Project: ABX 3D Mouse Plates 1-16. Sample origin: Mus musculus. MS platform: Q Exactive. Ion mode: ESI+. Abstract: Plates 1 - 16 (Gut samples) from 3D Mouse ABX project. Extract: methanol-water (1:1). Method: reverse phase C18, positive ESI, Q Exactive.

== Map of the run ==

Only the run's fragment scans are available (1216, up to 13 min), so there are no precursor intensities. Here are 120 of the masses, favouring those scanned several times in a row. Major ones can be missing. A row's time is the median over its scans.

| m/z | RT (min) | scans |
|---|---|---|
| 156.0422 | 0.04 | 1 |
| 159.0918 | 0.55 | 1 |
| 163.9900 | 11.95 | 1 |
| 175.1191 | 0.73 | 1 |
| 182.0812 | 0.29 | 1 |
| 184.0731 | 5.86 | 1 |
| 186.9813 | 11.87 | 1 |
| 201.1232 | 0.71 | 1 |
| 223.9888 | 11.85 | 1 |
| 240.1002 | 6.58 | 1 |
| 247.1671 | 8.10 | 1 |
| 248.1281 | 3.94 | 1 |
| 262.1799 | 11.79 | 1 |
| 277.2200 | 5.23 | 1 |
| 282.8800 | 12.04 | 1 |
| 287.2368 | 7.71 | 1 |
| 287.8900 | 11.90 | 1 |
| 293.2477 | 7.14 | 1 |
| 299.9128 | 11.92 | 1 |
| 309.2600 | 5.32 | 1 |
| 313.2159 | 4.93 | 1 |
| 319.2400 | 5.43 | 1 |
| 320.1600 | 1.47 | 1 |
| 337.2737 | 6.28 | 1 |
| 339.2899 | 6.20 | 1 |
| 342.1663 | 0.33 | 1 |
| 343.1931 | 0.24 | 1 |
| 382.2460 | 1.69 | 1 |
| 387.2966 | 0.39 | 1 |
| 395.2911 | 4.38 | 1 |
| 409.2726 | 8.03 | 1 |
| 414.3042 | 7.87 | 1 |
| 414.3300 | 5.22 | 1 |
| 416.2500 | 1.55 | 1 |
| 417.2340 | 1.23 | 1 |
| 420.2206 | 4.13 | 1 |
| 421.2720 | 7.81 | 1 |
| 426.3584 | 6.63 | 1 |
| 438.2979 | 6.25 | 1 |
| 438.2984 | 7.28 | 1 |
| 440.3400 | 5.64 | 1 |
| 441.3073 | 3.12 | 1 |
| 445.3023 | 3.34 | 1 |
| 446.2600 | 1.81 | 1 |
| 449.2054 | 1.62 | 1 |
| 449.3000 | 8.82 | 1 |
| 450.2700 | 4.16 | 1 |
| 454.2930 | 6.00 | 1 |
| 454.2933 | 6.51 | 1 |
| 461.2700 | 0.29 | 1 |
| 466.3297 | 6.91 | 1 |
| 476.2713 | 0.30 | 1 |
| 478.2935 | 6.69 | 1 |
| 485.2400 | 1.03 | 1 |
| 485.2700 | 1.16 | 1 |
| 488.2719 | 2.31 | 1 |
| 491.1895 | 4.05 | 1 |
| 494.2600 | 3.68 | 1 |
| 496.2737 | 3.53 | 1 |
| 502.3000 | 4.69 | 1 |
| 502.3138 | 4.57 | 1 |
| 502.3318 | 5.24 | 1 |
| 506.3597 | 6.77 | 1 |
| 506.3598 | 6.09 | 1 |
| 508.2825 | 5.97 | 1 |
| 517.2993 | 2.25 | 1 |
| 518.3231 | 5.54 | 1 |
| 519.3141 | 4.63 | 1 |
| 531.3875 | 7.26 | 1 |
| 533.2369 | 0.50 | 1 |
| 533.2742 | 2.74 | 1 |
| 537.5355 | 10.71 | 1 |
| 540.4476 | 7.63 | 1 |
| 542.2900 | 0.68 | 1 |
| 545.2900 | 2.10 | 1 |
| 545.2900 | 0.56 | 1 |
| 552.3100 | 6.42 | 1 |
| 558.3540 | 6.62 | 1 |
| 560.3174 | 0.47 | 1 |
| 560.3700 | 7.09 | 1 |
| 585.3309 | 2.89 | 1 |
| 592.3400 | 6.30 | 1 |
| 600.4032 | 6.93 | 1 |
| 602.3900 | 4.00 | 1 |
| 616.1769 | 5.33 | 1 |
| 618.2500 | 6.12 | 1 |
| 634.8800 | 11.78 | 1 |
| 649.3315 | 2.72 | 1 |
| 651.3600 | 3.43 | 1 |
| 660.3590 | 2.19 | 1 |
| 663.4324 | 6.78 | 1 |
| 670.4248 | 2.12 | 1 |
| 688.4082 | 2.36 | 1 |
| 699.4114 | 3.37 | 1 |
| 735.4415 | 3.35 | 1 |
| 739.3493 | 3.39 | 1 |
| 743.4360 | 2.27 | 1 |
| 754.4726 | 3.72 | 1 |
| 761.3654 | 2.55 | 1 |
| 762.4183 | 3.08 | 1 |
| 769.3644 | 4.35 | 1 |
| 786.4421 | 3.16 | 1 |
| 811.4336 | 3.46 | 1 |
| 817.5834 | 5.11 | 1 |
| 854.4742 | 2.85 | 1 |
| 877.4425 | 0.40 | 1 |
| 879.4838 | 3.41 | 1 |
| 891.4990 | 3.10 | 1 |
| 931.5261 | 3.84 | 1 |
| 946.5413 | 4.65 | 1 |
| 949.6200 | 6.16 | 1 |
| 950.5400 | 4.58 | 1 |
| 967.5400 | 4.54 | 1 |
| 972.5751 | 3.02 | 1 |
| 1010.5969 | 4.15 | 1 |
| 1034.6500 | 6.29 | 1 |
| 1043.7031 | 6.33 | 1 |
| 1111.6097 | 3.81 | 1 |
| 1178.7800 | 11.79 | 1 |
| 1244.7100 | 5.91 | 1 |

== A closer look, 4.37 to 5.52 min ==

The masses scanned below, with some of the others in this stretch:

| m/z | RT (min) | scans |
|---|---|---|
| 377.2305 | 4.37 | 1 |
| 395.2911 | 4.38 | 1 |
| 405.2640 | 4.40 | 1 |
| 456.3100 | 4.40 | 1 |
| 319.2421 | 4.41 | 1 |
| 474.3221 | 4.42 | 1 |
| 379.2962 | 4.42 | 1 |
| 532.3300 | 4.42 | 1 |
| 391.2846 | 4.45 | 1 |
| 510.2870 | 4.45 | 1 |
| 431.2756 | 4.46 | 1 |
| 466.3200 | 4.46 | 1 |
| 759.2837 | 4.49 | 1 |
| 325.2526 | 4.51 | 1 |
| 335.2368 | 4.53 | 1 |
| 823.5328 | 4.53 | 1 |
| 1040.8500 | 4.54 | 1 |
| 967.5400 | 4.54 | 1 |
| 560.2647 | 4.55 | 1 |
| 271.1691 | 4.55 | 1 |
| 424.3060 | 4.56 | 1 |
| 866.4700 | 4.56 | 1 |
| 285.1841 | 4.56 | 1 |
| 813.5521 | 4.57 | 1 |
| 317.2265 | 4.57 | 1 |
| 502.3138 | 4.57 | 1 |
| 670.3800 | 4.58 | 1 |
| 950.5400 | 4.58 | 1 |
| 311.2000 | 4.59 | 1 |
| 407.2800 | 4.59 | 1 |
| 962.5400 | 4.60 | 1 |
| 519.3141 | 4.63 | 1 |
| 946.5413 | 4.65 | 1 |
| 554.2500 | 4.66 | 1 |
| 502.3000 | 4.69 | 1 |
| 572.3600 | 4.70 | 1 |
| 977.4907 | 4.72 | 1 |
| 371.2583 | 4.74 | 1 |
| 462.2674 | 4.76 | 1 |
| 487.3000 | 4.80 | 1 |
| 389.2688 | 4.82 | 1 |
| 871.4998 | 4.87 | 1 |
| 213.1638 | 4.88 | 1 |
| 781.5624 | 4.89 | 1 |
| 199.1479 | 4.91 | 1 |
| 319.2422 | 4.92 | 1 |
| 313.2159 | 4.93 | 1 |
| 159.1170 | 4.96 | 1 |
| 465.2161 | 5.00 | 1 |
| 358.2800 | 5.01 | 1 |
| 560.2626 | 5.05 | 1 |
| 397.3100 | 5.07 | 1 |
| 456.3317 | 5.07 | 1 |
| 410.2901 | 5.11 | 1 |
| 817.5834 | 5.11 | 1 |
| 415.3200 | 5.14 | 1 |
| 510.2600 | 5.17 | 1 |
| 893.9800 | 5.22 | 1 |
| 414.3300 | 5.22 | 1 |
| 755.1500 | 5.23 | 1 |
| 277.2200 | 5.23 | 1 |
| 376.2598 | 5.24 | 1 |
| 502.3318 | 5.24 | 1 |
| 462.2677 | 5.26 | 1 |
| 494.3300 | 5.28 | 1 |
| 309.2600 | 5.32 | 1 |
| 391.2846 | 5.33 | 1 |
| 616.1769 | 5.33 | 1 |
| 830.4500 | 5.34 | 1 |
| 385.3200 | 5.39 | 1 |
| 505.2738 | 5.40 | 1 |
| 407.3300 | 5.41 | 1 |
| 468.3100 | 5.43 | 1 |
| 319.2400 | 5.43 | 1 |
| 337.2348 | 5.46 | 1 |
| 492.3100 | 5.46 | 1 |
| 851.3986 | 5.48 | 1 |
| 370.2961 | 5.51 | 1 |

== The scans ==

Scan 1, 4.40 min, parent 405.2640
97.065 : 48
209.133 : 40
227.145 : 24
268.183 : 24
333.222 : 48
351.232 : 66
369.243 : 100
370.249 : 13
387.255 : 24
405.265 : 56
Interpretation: [M+H]+ of C24H36O5; a weak lead is 7alpha,12alpha-dihydroxy-3-oxochol-4-en-24-oate, CC(CCC(=O)O)C1CCC2C3C(O)CC4=CC(=O)CCC4(C)C3CC(O)C12C or something close to it.
Possible structures for C24H36O5 [M+H]+ (probability):
- 7alpha,12alpha-dihydroxy-3-oxochol-4-en-24-oate, CC(CCC(=O)O)C1CCC2C3C(O)CC4=CC(=O)CCC4(C)C3CC(O)C12C, p=0.36
- 3alpha,12alpha-Dihydroxy-6-oxo-5beta-chol-7-en-24-oic Acid, CC(CCC(=O)O)C1CCC2C3=CC(=O)C4CC(O)CCC4(C)C3CC(O)C21C, p=0.12
- none of these, p=0.52
Assigned peaks:
- 405.265 C24H37O5+ (precursor)
- 387.255 C24H35O4+ (loss of H2O)
- 369.243 C24H33O3+ (loss of 2 H2O)
- 351.232 C24H31O2+ (loss of 3 H2O)
- 333.222 C24H29O+
- 268.183 C19H24O+•
- 209.133 C16H17+
- 97.065 C6H9O+

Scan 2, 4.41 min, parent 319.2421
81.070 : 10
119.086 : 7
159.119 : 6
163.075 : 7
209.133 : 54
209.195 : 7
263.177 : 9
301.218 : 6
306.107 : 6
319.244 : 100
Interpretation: Composition C24H31+; not identified further. This scan alone may not settle the call.
Assigned peaks:
- 319.244 C24H31+ (precursor)
- 209.133 C16H17+
- 119.086 C9H11+
- 81.070 C6H9+

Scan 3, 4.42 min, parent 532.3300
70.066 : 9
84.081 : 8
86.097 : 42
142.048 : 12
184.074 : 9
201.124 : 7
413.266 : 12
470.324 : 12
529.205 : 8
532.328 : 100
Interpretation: By mass alone: 86.097 C5H12N+, 84.081 C5H10N+, 70.066 C4H8N+. No formula scored well. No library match.

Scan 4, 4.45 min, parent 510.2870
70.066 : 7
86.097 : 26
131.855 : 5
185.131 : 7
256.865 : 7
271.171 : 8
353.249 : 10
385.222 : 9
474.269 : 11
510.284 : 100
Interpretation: By mass alone: 86.097 C5H12N+, 70.066 C4H8N+. No formula scored well. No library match.

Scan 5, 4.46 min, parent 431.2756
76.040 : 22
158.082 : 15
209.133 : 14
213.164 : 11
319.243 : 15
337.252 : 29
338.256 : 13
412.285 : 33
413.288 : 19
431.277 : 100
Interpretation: Ion formula probably C24H40NaO5+.
Assigned peaks:
- 431.277 C24H40NaO5+ (precursor)
- 337.252 C24H33O+
- 213.164 C16H21+
- 209.133 C16H17+

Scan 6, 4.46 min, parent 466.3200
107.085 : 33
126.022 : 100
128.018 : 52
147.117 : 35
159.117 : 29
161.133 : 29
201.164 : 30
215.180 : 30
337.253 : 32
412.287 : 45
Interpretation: By mass alone: 161.133 C12H17+, 159.117 C12H15+, 147.117 C11H15+, 107.085 C8H11+. No formula scored well. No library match.

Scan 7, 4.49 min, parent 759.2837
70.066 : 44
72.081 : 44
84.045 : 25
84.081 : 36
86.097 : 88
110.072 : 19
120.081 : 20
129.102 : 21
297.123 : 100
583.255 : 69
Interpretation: Ion formula probably C39H43N4O12+.
Assigned peaks:
- 297.123 C17H17N2O3+
- 120.081 C8H10N+
- 110.072 C5H8N3+
- 86.097 C5H12N+
- 84.081 C5H10N+
- 84.045 C4H6NO+
- 72.081 C4H10N+
- 70.066 C4H8N+

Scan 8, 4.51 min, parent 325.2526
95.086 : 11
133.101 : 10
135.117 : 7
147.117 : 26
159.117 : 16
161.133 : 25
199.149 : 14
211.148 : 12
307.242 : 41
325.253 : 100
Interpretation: Precursor loses H2O to 307.242. By mass alone: 161.133 C12H17+, 159.117 C12H15+, 147.117 C11H15+, 135.117 C10H15+, 133.101 C10H13+, 95.086 C7H11+. No formula scored well. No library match.

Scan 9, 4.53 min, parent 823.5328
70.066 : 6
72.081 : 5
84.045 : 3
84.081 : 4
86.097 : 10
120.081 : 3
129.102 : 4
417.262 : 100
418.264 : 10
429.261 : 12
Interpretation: By mass alone: 86.097 C5H12N+, 70.066 C4H8N+. No formula scored well. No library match.

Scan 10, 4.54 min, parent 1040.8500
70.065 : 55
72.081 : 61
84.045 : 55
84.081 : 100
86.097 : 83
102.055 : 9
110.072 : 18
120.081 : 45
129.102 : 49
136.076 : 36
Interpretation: By mass alone: 136.076 C8H10NO+, 120.081 C8H10N+, 102.055 C4H8NO2+, 86.097 C5H12N+, 84.081 C5H10N+, 84.045 C4H6NO+, 72.081 C4H10N+, 70.065 C4H8N+. No formula scored well. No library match.

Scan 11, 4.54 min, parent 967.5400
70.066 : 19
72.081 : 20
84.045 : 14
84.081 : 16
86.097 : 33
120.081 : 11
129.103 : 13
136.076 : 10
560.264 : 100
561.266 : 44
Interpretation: By mass alone: 136.076 C8H10NO+, 120.081 C8H10N+, 86.097 C5H12N+, 84.081 C5H10N+, 84.045 C4H6NO+, 72.081 C4H10N+, 70.066 C4H8N+. No formula scored well. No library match.

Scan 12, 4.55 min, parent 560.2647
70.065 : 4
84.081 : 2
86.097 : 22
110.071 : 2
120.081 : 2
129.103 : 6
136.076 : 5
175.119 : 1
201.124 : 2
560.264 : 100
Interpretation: By mass alone: 120.081 C8H10N+, 110.071 C5H8N3+, 86.097 C5H12N+, 84.081 C5H10N+, 70.065 C4H8N+. No formula scored well. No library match.

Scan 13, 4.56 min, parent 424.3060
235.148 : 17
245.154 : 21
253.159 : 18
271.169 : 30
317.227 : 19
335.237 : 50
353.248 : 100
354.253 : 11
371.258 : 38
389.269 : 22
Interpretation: [M+NH4]+ of C24H38O5; best candidate, uncertain: 7-Ketodeoxycholic acid, CC(CCC(=O)O)C1CCC2C3C(=O)CC4CC(O)CCC4(C)C3CC(O)C12C.
Possible structures for C24H38O5 [M+NH4]+ (probability):
- 7-Ketodeoxycholic acid, CC(CCC(=O)O)C1CCC2C3C(=O)CC4CC(O)CCC4(C)C3CC(O)C12C, p=0.67
- none of these, p=0.33
Assigned peaks:
- 389.269 C24H37O4+ (loss of H2O + NH3)
- 371.258 C24H35O3+ (loss of 2 H2O + NH3)
- 353.248 C24H33O2+
- 335.237 C24H31O+

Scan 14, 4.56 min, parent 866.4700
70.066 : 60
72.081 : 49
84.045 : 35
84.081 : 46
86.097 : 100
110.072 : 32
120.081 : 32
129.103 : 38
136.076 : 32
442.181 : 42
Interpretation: By mass alone: 136.076 C8H10NO+, 120.081 C8H10N+, 86.097 C5H12N+, 84.081 C5H10N+, 84.045 C4H6NO+, 72.081 C4H10N+, 70.066 C4H8N+. No formula scored well. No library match.

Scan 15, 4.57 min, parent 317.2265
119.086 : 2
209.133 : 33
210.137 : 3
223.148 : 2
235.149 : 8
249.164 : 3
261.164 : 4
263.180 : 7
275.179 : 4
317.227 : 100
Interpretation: Ion formula probably C24H29+.
Assigned peaks:
- 317.227 C24H29+ (precursor)
- 275.179 C21H23+ (loss of C3H6)
- 263.180 C20H23+ (loss of C4H6)
- 261.164 C20H21+ (loss of C4H8)
- 249.164 C19H21+ (loss of C5H8)
- 235.149 C18H19+ (loss of C6H10)
- 223.148 C17H19+ (loss of C7H10)
- 209.133 C16H17+
- 119.086 C9H11+

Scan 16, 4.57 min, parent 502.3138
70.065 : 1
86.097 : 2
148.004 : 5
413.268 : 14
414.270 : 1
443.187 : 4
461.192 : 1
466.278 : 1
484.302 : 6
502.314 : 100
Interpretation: Composition C27H45NNaO6+; not identified further. This scan alone may not settle the call.
Possible structures for C27H45NO6 [M+Na]+ (probability):
- CCNC(=O)OC1CCC2(C)C(C1)CC(O)C1C2CC(O)C2(C)C(C(C)CCC(=O)O)CCC12, p=0.06
- Ala-CA, CC(NC(=O)CCC(C)C1CCC2C3C(O)CC4CC(O)CCC4(C)C3CC(O)C12C)C(=O)O, p=0.05
- CNCC(=O)OC1CCC2(C)C(C1)CC(O)C1C2CC(O)C2(C)C(C(C)CCC(=O)O)CCC12, p=0.05
- CC(CCC(=O)NCCC(=O)O)C1CCC2C3C(O)CC4CC(O)CCC4(C)C3CC(O)C12C, p=0.04
- none of these, p=0.80
Assigned peaks:
- 502.314 C27H45NNaO6+ (precursor)
- 484.302 C27H43NNaO5+ (loss of H2O)
- 86.097 C5H12N+
- 70.065 C4H8N+

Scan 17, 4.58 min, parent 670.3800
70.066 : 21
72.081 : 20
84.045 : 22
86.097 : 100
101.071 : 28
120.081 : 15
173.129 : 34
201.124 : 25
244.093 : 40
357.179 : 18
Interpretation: Likely formula C34H55NO12 ([M+H]+, ion C34H56NO12+). This scan alone may not settle the call.
Possible structures for C34H55NO12 [M+H]+ (probability):
- C[N+](C)(C)CC(CC(=O)[O-])OC(=O)CCCCCCCCCCCCCCc1cc(O)cc(OC2OC(C(=O)O)C(O)C(O)C2O)c1 (in silico), p=0.18
- none of these, p=0.82
Assigned peaks:
- 357.179 C17H27NO7+•
- 120.081 C8H10N+
- 86.097 C5H12N+
- 84.045 C4H6NO+
- 72.081 C4H10N+
- 70.066 C4H8N+

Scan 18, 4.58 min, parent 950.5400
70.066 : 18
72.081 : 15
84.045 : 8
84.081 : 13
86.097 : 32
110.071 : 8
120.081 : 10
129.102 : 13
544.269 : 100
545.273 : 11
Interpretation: By mass alone: 120.081 C8H10N+, 110.071 C5H8N3+, 86.097 C5H12N+, 84.081 C5H10N+, 84.045 C4H6NO+, 72.081 C4H10N+, 70.066 C4H8N+. No formula scored well. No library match.

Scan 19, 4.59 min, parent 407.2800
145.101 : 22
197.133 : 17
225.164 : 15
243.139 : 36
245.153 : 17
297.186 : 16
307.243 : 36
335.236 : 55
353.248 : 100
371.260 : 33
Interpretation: Elutes with scan 13, and together they fit one molecule, C24H38O5, as [M+NH4]+ there and [M+H]+ here. Going by this scan only: C24H38O5, [M+H]+: 3-alpha-7-beta-12-keto or an isomer (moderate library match). CC(CCC(=O)O)C1CCC2C3C(O)CC4CC(O)CCC4(C)C3CC(=O)C12C.
Assigned peaks:
- 371.260 C24H35O3+ (loss of 2 H2O)
- 353.248 C24H33O2+ (loss of 3 H2O)
- 335.236 C24H31O+
- 307.243 C23H31+
- 245.153 C16H21O2+
- 197.133 C15H17+
- 145.101 C11H13+

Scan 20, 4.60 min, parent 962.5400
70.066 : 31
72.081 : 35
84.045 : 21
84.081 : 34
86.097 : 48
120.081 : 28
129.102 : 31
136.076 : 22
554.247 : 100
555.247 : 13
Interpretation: By mass alone: 136.076 C8H10NO+, 120.081 C8H10N+, 86.097 C5H12N+, 84.081 C5H10N+, 84.045 C4H6NO+, 72.081 C4H10N+, 70.066 C4H8N+. No formula scored well. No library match.

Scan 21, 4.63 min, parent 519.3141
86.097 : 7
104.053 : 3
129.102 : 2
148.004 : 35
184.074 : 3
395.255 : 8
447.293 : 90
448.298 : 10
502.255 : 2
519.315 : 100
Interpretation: Likely formula C24H48O10 ([M+Na]+, ion C24H48NaO10+). Likely class: Carboxylic acids and derivatives. This scan alone may not settle the call.
Possible structures for C24H48O10 [M+Na]+ (probability):
- CC(O)COC(C)COC(C)COC(C)COC(C)COC(C)COC(C)COCCC(=O)O, p=0.16
- CC(O)COC(C)COC(C)COC(C)COC(C)COC(C)COC(C)COC(C)C(=O)O (in silico), p=0.03
- none of these, p=0.81
Assigned peaks:
- 519.315 C24H48NaO10+ (precursor)
- 447.293 C21H44NaO8+ (loss of C3H4O2)

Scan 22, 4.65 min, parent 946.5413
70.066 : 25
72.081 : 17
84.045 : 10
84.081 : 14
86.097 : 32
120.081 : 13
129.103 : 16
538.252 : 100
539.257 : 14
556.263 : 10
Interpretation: By mass alone: 120.081 C8H10N+, 86.097 C5H12N+, 84.081 C5H10N+, 84.045 C4H6NO+, 72.081 C4H10N+, 70.066 C4H8N+. No formula scored well. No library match.

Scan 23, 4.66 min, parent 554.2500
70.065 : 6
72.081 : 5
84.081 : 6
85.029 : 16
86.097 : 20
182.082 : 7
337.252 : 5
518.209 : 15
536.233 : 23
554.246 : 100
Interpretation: By mass alone: 86.097 C5H12N+, 85.029 C4H5O2+, 84.081 C5H10N+, 72.081 C4H10N+, 70.065 C4H8N+. No formula scored well. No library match.

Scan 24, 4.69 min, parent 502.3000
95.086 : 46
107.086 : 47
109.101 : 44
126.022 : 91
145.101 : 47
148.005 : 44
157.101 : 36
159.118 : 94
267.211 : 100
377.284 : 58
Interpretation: By mass alone: 159.118 C12H15+, 157.101 C12H13+, 145.101 C11H13+, 109.101 C8H13+, 107.086 C8H11+, 95.086 C7H11+. No formula scored well. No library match.

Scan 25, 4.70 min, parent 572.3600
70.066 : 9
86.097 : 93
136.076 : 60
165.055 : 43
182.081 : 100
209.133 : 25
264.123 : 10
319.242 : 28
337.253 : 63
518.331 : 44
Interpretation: [M+H]+ of C33H49NO7; probably Tyr-CA, CC(CCC(=O)NC(Cc1ccc(O)cc1)C(=O)O)C1CCC2C3C(O)CC4CC(O)CCC4(C)C3CC(O)C12C or a near isomer. This scan alone may not settle the call.
Possible structures for C33H49NO7 [M+H]+ (probability):
- Tyr-CA, CC(CCC(=O)NC(Cc1ccc(O)cc1)C(=O)O)C1CCC2C3C(O)CC4CC(O)CCC4(C)C3CC(O)C12C, p=0.41
- none of these, p=0.59
Assigned peaks:
- 337.253 C24H33O+
- 319.242 C24H31+
- 264.123 C14H18NO4+
- 209.133 C16H17+
- 182.081 C9H12NO3+
- 165.055 C9H9O3+
- 136.076 C8H10NO+
- 86.097 C5H12N+
- 70.066 C4H8N+

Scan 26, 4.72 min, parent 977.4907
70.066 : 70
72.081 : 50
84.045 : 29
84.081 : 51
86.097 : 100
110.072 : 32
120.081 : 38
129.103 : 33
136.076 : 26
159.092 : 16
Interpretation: By mass alone: 159.092 C10H11N2+, 136.076 C8H10NO+, 120.081 C8H10N+, 110.072 C5H8N3+, 86.097 C5H12N+, 84.081 C5H10N+, 84.045 C4H6NO+, 72.081 C4H10N+, 70.066 C4H8N+. No formula scored well. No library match.

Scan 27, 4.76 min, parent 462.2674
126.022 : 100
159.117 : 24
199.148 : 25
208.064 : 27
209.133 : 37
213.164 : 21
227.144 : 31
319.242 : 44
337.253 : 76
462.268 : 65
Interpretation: Ion formula probably C26H40NO4S+.
Assigned peaks:
- 462.268 C26H40NO4S+ (precursor)
- 337.253 C24H33O+
- 319.242 C24H31+
- 227.144 C16H19O+
- 213.164 C16H21+
- 209.133 C16H17+
- 208.064 C7H14NO4S+
- 199.148 C15H19+
- 159.117 C12H15+
- 126.022 C2H8NO3S+

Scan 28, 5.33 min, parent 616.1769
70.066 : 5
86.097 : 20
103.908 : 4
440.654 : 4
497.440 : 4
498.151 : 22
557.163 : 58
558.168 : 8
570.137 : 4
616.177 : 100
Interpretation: By mass alone: 86.097 C5H12N+, 70.066 C4H8N+. No formula scored well. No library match.

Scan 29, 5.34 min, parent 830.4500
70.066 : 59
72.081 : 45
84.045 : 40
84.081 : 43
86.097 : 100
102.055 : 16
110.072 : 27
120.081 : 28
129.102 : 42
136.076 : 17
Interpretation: By mass alone: 136.076 C8H10NO+, 120.081 C8H10N+, 102.055 C4H8NO2+, 86.097 C5H12N+, 84.081 C5H10N+, 84.045 C4H6NO+, 72.081 C4H10N+, 70.066 C4H8N+. No formula scored well. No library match.

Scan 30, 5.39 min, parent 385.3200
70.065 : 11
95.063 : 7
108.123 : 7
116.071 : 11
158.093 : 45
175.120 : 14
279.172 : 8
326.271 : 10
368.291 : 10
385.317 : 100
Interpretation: [M+H]+ of C20H40N4O3; a weak lead is C14:0 N-Acyl Arginine, CCCCCCCCCCCCCC(=O)NC(CCCN=C(N)N)C(=O)O or something close to it.
Assigned peaks:
- 385.317 C20H41N4O3+ (precursor)
- 368.291 C20H38N3O3+ (loss of NH3)
- 175.120 C6H15N4O2+
- 158.093 C6H12N3O2+
- 116.071 C5H10NO2+
- 70.065 C4H8N+

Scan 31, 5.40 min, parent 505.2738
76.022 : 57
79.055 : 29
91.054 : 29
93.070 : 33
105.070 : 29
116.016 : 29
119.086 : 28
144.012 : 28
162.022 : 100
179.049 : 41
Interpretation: Ion formula probably C27H41N2O5S+.
Assigned peaks:
- 162.022 C5H8NO3S+
- 144.012 C5H6NO2S+
- 119.086 C9H11+
- 116.016 C4H6NOS+
- 105.070 C8H9+
- 93.070 C7H9+
- 91.054 C7H7+
- 79.055 C6H7+
- 76.022 C2H6NS+

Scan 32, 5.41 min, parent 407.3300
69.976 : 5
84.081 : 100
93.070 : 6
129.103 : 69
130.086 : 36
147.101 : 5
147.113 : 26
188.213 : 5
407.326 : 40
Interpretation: By mass alone: 147.113 C6H15N2O2+, 93.070 C7H9+, 84.081 C5H10N+. No formula scored well. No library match.

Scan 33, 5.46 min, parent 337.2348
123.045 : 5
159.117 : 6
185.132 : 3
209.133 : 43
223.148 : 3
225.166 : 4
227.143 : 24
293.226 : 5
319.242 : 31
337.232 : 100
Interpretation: By mass alone: 123.045 C7H7O2+. No formula scored well. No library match.

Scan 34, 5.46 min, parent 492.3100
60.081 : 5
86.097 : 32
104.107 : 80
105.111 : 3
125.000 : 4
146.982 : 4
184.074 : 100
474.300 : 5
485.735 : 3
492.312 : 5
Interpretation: A weak lead: LPC 16:2, C24H46NO7P, [M+H]+.
Assigned peaks:
- 492.312 C24H47NO7P+ (precursor)
- 474.300 C24H45NO6P+ (loss of H2O)
- 184.074 C5H15NO4P+
- 125.000 C2H6O4P+
- 104.107 C5H14NO+
- 86.097 C5H12N+
- 60.081 C3H10N+

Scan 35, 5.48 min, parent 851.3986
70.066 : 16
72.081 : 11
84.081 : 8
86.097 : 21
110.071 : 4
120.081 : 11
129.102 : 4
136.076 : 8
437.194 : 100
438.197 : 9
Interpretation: By mass alone: 136.076 C8H10NO+, 120.081 C8H10N+, 86.097 C5H12N+, 84.081 C5H10N+, 72.081 C4H10N+, 70.066 C4H8N+. No formula scored well. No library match.

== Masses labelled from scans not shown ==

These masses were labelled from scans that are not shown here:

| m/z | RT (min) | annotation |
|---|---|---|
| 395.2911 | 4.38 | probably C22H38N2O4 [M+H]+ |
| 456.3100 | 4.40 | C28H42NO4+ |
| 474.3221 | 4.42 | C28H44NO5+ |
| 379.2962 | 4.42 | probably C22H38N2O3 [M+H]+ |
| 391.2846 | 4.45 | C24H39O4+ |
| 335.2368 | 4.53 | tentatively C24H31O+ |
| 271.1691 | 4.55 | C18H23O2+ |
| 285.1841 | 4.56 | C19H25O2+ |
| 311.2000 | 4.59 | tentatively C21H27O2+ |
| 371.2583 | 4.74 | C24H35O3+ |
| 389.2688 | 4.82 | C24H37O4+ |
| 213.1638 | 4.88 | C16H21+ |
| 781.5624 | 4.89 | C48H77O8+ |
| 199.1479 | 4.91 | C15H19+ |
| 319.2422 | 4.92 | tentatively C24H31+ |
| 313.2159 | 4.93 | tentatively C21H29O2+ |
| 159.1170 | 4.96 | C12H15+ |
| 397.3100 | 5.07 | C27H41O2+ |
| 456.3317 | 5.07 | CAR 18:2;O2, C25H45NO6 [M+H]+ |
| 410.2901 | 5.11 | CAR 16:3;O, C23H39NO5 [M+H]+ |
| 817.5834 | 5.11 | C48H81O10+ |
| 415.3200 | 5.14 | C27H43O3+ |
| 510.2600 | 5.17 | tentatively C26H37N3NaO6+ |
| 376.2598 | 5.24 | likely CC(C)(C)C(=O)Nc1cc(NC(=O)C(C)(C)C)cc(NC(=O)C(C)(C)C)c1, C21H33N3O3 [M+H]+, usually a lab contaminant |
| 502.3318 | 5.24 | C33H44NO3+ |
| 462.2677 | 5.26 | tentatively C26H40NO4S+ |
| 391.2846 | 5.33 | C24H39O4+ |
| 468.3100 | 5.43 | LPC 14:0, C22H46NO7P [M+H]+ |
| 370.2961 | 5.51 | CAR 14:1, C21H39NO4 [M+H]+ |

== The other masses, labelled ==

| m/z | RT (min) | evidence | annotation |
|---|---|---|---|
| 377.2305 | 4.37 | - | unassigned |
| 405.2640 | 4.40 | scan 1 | tentatively 7alpha,12alpha-dihydroxy-3-oxochol-4-en-24-oate or an isomer, C24H36O5 [M+H]+ |
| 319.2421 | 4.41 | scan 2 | probably C24H31+ |
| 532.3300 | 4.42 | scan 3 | unassigned |
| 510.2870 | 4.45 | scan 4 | unassigned |
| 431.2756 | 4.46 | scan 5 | tentatively C24H40NaO5+ |
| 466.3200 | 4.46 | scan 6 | unassigned |
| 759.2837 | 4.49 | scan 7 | tentatively C39H43N4O12+ |
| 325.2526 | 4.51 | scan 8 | unassigned |
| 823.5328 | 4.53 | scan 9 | unassigned |
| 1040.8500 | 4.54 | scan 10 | unassigned |
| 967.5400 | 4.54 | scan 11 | unassigned |
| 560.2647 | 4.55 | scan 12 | unassigned |
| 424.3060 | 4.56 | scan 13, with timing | tentatively 7-Ketodeoxycholic acid, C24H38O5 [M+NH4]+, though it may just be [M+NH4]+ of the molecule that gives 407.2800 (tentatively 3-alpha-7-beta-12-keto or an isomer) |
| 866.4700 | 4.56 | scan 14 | unassigned |
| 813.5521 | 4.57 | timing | probably [2M+H]+ of the molecule that gives 407.2800 (tentatively 3-alpha-7-beta-12-keto or an isomer) |
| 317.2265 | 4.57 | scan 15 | tentatively C24H29+ |
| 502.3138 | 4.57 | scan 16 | probably C27H45NNaO6+ |
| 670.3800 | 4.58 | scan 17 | probably C34H55NO12 [M+H]+ |
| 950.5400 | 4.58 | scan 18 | unassigned |
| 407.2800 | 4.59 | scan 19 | tentatively 3-alpha-7-beta-12-keto or an isomer, C24H38O5 [M+H]+ |
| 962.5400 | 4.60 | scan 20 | unassigned |
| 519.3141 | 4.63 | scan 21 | probably C24H48O10 [M+Na]+ |
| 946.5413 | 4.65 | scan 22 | unassigned |
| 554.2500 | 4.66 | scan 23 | unassigned |
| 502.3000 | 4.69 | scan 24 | unassigned |
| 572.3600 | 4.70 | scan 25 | likely Tyr-CA or an isomer, C33H49NO7 [M+H]+ |
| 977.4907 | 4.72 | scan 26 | unassigned |
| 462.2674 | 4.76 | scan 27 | tentatively C26H40NO4S+ |
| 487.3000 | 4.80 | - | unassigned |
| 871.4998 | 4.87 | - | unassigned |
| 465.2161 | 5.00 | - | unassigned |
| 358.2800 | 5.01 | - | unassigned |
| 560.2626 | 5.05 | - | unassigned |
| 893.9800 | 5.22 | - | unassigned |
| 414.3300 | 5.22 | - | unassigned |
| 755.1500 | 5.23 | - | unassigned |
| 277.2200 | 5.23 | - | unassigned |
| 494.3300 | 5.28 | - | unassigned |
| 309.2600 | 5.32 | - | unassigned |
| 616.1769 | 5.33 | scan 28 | unassigned |
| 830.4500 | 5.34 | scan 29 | unassigned |
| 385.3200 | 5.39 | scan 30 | tentatively C14:0 N-Acyl Arginine or an isomer, C20H40N4O3 [M+H]+ |
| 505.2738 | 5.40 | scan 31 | tentatively C27H41N2O5S+ |
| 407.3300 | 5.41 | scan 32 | unassigned |
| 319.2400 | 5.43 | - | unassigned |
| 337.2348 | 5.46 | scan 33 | unassigned |
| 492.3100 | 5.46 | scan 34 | tentatively LPC 16:2, C24H46NO7P [M+H]+ |
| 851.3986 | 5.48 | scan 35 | unassigned |

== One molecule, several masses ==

- At 4.59 min, 2 masses probably come from one molecule, tentatively 3-alpha-7-beta-12-keto or an isomer (C24H38O5): 407.2800 [M+H]+ and 813.5521 [2M+H]+.